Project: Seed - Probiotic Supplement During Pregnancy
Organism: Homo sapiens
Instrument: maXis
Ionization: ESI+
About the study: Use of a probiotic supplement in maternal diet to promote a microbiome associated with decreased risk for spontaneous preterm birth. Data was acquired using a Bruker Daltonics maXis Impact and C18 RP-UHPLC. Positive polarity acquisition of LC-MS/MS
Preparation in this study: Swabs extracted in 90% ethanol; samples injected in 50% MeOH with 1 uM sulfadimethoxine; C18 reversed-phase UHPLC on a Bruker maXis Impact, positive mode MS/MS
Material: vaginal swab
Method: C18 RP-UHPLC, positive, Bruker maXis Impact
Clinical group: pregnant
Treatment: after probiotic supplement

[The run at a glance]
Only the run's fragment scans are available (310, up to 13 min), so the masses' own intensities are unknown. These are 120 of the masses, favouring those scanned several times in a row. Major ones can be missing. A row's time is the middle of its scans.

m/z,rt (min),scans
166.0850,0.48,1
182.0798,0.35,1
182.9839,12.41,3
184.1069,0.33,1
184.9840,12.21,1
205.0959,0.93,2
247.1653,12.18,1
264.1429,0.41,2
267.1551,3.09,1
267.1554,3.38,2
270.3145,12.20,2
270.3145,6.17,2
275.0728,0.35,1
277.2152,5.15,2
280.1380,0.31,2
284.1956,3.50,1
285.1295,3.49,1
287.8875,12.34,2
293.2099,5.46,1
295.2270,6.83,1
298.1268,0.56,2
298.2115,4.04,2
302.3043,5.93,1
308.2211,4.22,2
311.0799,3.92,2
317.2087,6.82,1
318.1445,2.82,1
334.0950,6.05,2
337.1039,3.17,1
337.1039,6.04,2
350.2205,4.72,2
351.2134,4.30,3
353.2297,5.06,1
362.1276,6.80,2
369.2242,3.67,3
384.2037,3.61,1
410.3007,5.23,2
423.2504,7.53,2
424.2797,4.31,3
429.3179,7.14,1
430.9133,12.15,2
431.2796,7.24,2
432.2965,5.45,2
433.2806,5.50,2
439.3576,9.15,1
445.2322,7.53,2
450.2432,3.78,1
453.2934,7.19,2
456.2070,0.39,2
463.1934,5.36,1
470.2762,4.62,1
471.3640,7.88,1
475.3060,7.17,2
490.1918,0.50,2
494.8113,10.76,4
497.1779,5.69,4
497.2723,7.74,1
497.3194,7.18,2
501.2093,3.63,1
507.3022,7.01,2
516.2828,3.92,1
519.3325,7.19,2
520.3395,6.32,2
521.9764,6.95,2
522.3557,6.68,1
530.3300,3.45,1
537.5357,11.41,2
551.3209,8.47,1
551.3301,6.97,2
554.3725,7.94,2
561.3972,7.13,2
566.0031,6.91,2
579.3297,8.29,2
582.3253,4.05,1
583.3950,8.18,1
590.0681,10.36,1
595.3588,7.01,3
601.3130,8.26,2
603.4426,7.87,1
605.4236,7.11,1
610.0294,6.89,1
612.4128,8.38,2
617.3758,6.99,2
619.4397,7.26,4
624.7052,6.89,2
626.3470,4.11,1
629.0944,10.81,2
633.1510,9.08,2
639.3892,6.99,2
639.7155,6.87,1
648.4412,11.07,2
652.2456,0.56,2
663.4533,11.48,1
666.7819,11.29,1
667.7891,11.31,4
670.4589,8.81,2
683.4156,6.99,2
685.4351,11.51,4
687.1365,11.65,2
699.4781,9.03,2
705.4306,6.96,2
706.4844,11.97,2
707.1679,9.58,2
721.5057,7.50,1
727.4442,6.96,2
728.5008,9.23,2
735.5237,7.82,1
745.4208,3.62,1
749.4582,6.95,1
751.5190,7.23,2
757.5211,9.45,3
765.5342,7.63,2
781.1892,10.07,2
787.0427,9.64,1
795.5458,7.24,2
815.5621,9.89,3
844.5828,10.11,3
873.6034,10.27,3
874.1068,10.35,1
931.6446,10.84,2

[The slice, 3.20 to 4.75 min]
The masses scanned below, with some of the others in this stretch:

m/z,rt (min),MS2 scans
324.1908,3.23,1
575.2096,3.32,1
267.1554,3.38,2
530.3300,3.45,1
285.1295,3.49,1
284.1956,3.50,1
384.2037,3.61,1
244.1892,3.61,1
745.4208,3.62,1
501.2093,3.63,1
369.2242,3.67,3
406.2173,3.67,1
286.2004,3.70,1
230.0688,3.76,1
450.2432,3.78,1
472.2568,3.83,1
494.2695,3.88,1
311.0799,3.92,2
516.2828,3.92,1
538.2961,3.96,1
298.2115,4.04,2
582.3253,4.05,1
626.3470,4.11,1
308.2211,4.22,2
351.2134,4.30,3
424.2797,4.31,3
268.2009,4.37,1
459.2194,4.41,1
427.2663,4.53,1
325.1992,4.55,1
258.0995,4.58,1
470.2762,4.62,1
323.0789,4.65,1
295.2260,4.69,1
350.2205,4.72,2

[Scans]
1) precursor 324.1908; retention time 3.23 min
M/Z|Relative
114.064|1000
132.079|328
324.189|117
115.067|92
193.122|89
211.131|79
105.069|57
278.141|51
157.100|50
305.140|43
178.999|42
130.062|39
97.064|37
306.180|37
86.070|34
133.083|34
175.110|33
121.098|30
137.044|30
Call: Tentative formulas, best first: C16H26N3O4+ 0.41. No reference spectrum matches.

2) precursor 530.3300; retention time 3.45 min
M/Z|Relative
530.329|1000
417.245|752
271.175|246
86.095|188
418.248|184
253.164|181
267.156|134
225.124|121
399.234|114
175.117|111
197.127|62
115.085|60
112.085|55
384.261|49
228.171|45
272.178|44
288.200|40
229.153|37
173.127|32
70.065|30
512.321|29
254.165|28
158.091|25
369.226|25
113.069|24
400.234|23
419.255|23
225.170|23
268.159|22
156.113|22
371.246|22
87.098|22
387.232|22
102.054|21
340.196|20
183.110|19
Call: C23H44N7O7+; most likely C23H43N7O7 as [M+H]+. No structure assigned. Confidence 0.91.
Peak assignments:
  530.329 = C23H44N7O7+ (precursor)
  288.200 = C12H26N5O3+
  229.153 = C11H21N2O3+
  228.171 = C16H22N+
  197.127 = C10H17N2O2+
  175.117 = C6H15N4O2+
  173.127 = C8H17N2O2+
  115.085 = C5H11N2O+
  112.085 = C5H10N3+
  86.095 = C5H12N+

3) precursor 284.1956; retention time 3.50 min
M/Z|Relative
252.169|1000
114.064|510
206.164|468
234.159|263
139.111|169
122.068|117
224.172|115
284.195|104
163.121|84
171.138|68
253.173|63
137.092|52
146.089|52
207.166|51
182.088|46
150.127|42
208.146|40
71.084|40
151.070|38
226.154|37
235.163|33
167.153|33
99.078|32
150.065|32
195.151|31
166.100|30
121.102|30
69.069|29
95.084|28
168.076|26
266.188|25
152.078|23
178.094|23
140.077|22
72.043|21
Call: C14H26N3O3+; most likely C14H25N3O3 as [M+H]+. No structure assigned. Confidence 0.95.
Peak assignments:
  284.195 = C14H26N3O3+ (precursor)
  252.169 = C13H22N3O2+ loss of CH4O
  234.159 = C13H20N3O+
  224.172 = C12H22N3O+ loss of C2H4O2
  206.164 = C12H20N3+ loss of C2H6O3
  182.088 = C8H12N3O2+
  171.138 = C10H19O2+
  163.121 = C10H15N2+
  150.127 = C10H16N+
  139.111 = C9H15O+
  137.092 = C4H13N2O3+
  122.068 = C6H8N3+
  114.064 = C4H8N3O+

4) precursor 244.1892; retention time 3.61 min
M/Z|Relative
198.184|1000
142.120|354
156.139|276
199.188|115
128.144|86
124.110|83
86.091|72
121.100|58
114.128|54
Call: C13H26NO3+; most likely C13H25NO3 as [M+H]+. No structure assigned. Confidence 0.99. Class: Carboxylic acids and derivatives.
Peak assignments:
  198.184 = C12H24NO+ loss of CH2O2
  142.120 = C8H16NO+
  128.144 = C8H18N+
  124.110 = C8H14N+
  121.100 = C9H13+
  114.128 = C7H16N+

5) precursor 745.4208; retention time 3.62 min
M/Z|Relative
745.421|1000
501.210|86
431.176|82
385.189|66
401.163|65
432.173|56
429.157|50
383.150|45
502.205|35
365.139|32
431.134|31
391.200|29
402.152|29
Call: Tentatively HO-PEG16-OH, OCCOCCOCCOCCOCCOCCOCCOCCOCCOCCOCCOCCOCCOCCOCCOCCO (C32H66O17, [M+Na]+). This ion alone may not settle the call. Confidence 0.54.
Peak assignments:
  745.421 = C32H66NaO17+ (precursor)
  501.210 = C18H38NaO14+
  431.176 = C16H31O13+
  431.134 = C13H28NaO14+
  429.157 = C14H30NaO13+
  401.163 = C15H29O12+

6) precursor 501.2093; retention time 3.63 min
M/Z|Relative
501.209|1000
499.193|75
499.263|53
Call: Composition C25H34NaO9+; not identified further. This ion alone may not settle the call.

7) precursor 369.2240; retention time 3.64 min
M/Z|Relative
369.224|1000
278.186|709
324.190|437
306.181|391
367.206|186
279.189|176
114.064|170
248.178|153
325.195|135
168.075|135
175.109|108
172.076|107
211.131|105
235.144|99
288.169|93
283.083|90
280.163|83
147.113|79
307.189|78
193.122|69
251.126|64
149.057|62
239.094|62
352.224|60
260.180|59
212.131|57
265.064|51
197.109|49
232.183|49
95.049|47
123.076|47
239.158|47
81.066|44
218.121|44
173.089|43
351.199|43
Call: Tentative composition C18H34NaO6+. This scan alone may not settle the call. Confidence 0.75.
Ranked candidates for C18H34O6 [M+Na]+:
  Phloionic acid, O=C(O)CCCCCCCC(O)C(O)CCCCCCCC(=O)O: 0.26
  10-[2-(2-butoxyethoxy)ethoxy]-10-oxodecanoic acid, CCCCOCCOCCOC(=O)CCCCCCCCC(=O)O: 0.06
  not listed: 0.68
Peak assignments:
  369.224 = C18H34NaO6+ (precursor)
  251.126 = C12H20NaO4+
  239.158 = C12H24NaO3+
  211.131 = C12H19O3+
  193.122 = C12H17O2+
  123.076 = C6H12NaO+
  95.049 = C6H7O+

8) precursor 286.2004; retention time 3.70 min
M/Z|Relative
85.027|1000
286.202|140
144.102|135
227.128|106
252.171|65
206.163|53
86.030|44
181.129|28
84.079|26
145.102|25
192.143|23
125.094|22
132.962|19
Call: CAR 8:1, C15H27NO4, [M+H]+; acylcarnitine by its class-specific fragments.
Peak assignments:
  227.128 = C12H19O4+ loss of C3H9N
  144.102 = C7H14NO2+
  85.027 = C4H5O2+

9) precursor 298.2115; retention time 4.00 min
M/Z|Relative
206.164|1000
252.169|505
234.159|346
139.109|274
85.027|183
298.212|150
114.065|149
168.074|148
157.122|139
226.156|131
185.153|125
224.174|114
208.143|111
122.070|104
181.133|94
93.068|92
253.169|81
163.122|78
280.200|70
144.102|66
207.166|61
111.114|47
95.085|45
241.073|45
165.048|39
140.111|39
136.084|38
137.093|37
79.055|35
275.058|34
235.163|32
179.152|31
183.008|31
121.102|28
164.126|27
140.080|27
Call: C15H28N3O3+; most likely C15H27N3O3 as [M+H]+. No structure assigned. Confidence 0.76.
Peak assignments:
  298.212 = C15H28N3O3+ (precursor)
  280.200 = C15H26N3O2+ loss of H2O
  252.169 = C13H22N3O2+ loss of C2H6O
  234.159 = C13H20N3O+
  224.174 = C12H22N3O+ loss of C3H6O2
  208.143 = C11H18N3O+ loss of C4H10O2
  206.164 = C12H20N3+ loss of C3H8O3
  185.153 = C11H21O2+
  181.133 = C10H17N2O+
  168.074 = C7H10N3O2+
  163.122 = C10H15N2+
  157.122 = C9H17O2+
  144.102 = C7H14NO2+
  139.109 = C9H15O+
  122.070 = C6H8N3+
  114.065 = C4H8N3O+
  111.114 = C8H15+
  95.085 = C7H11+
  93.068 = C7H9+
  85.027 = C4H5O2+

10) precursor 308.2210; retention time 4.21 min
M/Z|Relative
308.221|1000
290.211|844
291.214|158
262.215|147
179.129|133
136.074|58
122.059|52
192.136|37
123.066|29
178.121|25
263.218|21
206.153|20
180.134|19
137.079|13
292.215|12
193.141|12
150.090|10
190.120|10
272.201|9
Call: C18H30NO3+; most likely C18H29NO3 as [M+H]+. No structure assigned. Confidence 1.00. Class: Pyridines and derivatives.
Peak assignments:
  308.221 = C18H30NO3+ (precursor)
  290.211 = C18H28NO2+ loss of H2O
  262.215 = C17H28NO+ loss of CH2O2
  192.136 = C12H18NO+
  136.074 = C8H10NO+
  122.059 = C7H8NO+

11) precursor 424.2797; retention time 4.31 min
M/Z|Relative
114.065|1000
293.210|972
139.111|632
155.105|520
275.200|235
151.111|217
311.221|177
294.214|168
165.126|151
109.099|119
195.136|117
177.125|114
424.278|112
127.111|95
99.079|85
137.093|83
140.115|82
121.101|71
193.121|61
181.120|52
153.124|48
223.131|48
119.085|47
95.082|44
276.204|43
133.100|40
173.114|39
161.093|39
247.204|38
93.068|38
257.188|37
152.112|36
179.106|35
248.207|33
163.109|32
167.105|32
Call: Small ions: 121.101 C9H13+. Tentative formulas, best first: C22H38N3O5+ 0.08. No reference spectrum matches.

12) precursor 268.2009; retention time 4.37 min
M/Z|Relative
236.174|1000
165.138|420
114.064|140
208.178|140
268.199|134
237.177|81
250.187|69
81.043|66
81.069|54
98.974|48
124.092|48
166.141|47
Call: C14H26N3O2+; most likely C14H25N3O2 as [M+H]+. No structure assigned. Confidence 0.82.
Peak assignments:
  268.199 = C14H26N3O2+ (precursor)
  250.187 = C14H24N3O+ loss of H2O
  236.174 = C13H22N3O+ loss of CH4O
  208.178 = C12H22N3+ loss of C2H4O2
  165.138 = C10H17N2+
  114.064 = C4H8N3O+
  81.069 = C6H9+
  81.043 = C4H5N2+

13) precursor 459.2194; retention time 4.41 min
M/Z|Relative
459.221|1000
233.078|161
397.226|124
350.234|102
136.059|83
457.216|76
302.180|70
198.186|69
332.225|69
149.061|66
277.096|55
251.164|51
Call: Tentative composition C20H36NaO10+. This scan alone may not settle the call.

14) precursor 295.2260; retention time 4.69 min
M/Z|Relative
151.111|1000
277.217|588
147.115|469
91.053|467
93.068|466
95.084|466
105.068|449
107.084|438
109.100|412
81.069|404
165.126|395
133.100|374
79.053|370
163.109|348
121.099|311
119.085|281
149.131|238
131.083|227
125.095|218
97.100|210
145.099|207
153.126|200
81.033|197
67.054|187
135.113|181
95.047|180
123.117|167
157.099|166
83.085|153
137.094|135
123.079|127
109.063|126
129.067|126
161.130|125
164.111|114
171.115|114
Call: C18H31O3+; most likely C18H30O3 as [M+H]+. No structure assigned. Confidence 0.86.
Peak assignments:
  165.126 = C11H17O+
  163.109 = C11H15O+
  161.130 = C12H17+
  157.099 = C12H13+
  153.126 = C10H17O+
  151.111 = C10H15O+
  149.131 = C11H17+
  147.115 = C11H15+
  145.099 = C11H13+
  137.094 = C9H13O+
  133.100 = C10H13+
  131.083 = C10H11+
  129.067 = C10H9+
  125.095 = C8H13O+
  123.117 = C9H15+
  123.079 = C8H11O+
  121.099 = C9H13+
  119.085 = C9H11+
  109.100 = C8H13+
  109.063 = C7H9O+
  107.084 = C8H11+
  105.068 = C8H9+
  97.100 = C7H13+
  95.084 = C7H11+
  95.047 = C6H7O+
  93.068 = C7H9+
  91.053 = C7H7+
  83.085 = C6H11+
  81.069 = C6H9+
  81.033 = C5H5O+
  79.053 = C6H7+
  67.054 = C5H7+

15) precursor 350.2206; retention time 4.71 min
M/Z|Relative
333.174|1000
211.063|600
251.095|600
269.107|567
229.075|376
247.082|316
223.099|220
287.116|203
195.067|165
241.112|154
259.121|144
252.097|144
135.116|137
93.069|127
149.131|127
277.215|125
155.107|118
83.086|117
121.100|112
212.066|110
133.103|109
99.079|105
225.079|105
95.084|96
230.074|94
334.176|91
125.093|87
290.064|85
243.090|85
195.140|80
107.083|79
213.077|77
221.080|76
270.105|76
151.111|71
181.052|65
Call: Small ions: 83.086 C6H11+. Formula: undetermined. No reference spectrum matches.

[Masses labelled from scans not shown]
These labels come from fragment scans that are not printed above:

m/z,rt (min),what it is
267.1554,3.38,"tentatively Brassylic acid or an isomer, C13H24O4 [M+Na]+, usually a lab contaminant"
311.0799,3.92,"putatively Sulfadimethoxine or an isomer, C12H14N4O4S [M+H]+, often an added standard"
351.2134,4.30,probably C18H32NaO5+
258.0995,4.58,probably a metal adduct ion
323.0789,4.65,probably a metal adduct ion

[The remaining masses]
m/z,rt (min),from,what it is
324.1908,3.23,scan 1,no label
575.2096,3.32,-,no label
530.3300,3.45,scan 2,probably C23H43N7O7 [M+H]+
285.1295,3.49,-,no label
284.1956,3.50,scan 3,probably C14H25N3O3 [M+H]+
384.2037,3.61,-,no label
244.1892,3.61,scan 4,probably C13H25NO3 [M+H]+
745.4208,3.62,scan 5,"tentatively HO-PEG16-OH, C32H66O17 [M+Na]+, usually a lab contaminant"
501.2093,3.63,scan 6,probably C25H34NaO9+
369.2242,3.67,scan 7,tentatively C18H34NaO6+
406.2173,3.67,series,"probably a PEG-type polymer or detergent, in a series 44.026 Da apart in neutral mass"
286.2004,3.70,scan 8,"CAR 8:1, C15H27NO4 [M+H]+"
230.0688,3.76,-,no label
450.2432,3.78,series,"probably a PEG-type polymer or detergent, in a series 44.026 Da apart in neutral mass"
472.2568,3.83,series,"probably a PEG-type polymer or detergent, in a series 44.026 Da apart in neutral mass"
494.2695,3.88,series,"probably a PEG-type polymer or detergent, in a series 44.026 Da apart in neutral mass"
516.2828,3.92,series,"probably a PEG-type polymer or detergent, in a series 44.026 Da apart in neutral mass"
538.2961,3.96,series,"probably a PEG-type polymer or detergent, in a series 44.026 Da apart in neutral mass"
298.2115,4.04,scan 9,probably C15H27N3O3 [M+H]+
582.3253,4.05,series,"probably a PEG-type polymer or detergent, in a series 44.026 Da apart in neutral mass"
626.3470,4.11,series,"probably a PEG-type polymer or detergent, in a series 44.026 Da apart in neutral mass"
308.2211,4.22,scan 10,probably C18H29NO3 [M+H]+
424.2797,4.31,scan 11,no label
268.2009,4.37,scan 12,probably C14H25N3O2 [M+H]+
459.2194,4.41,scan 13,tentatively C20H36NaO10+
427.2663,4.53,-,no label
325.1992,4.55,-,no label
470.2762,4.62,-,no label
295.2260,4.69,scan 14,probably C18H30O3 [M+H]+
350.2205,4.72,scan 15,no label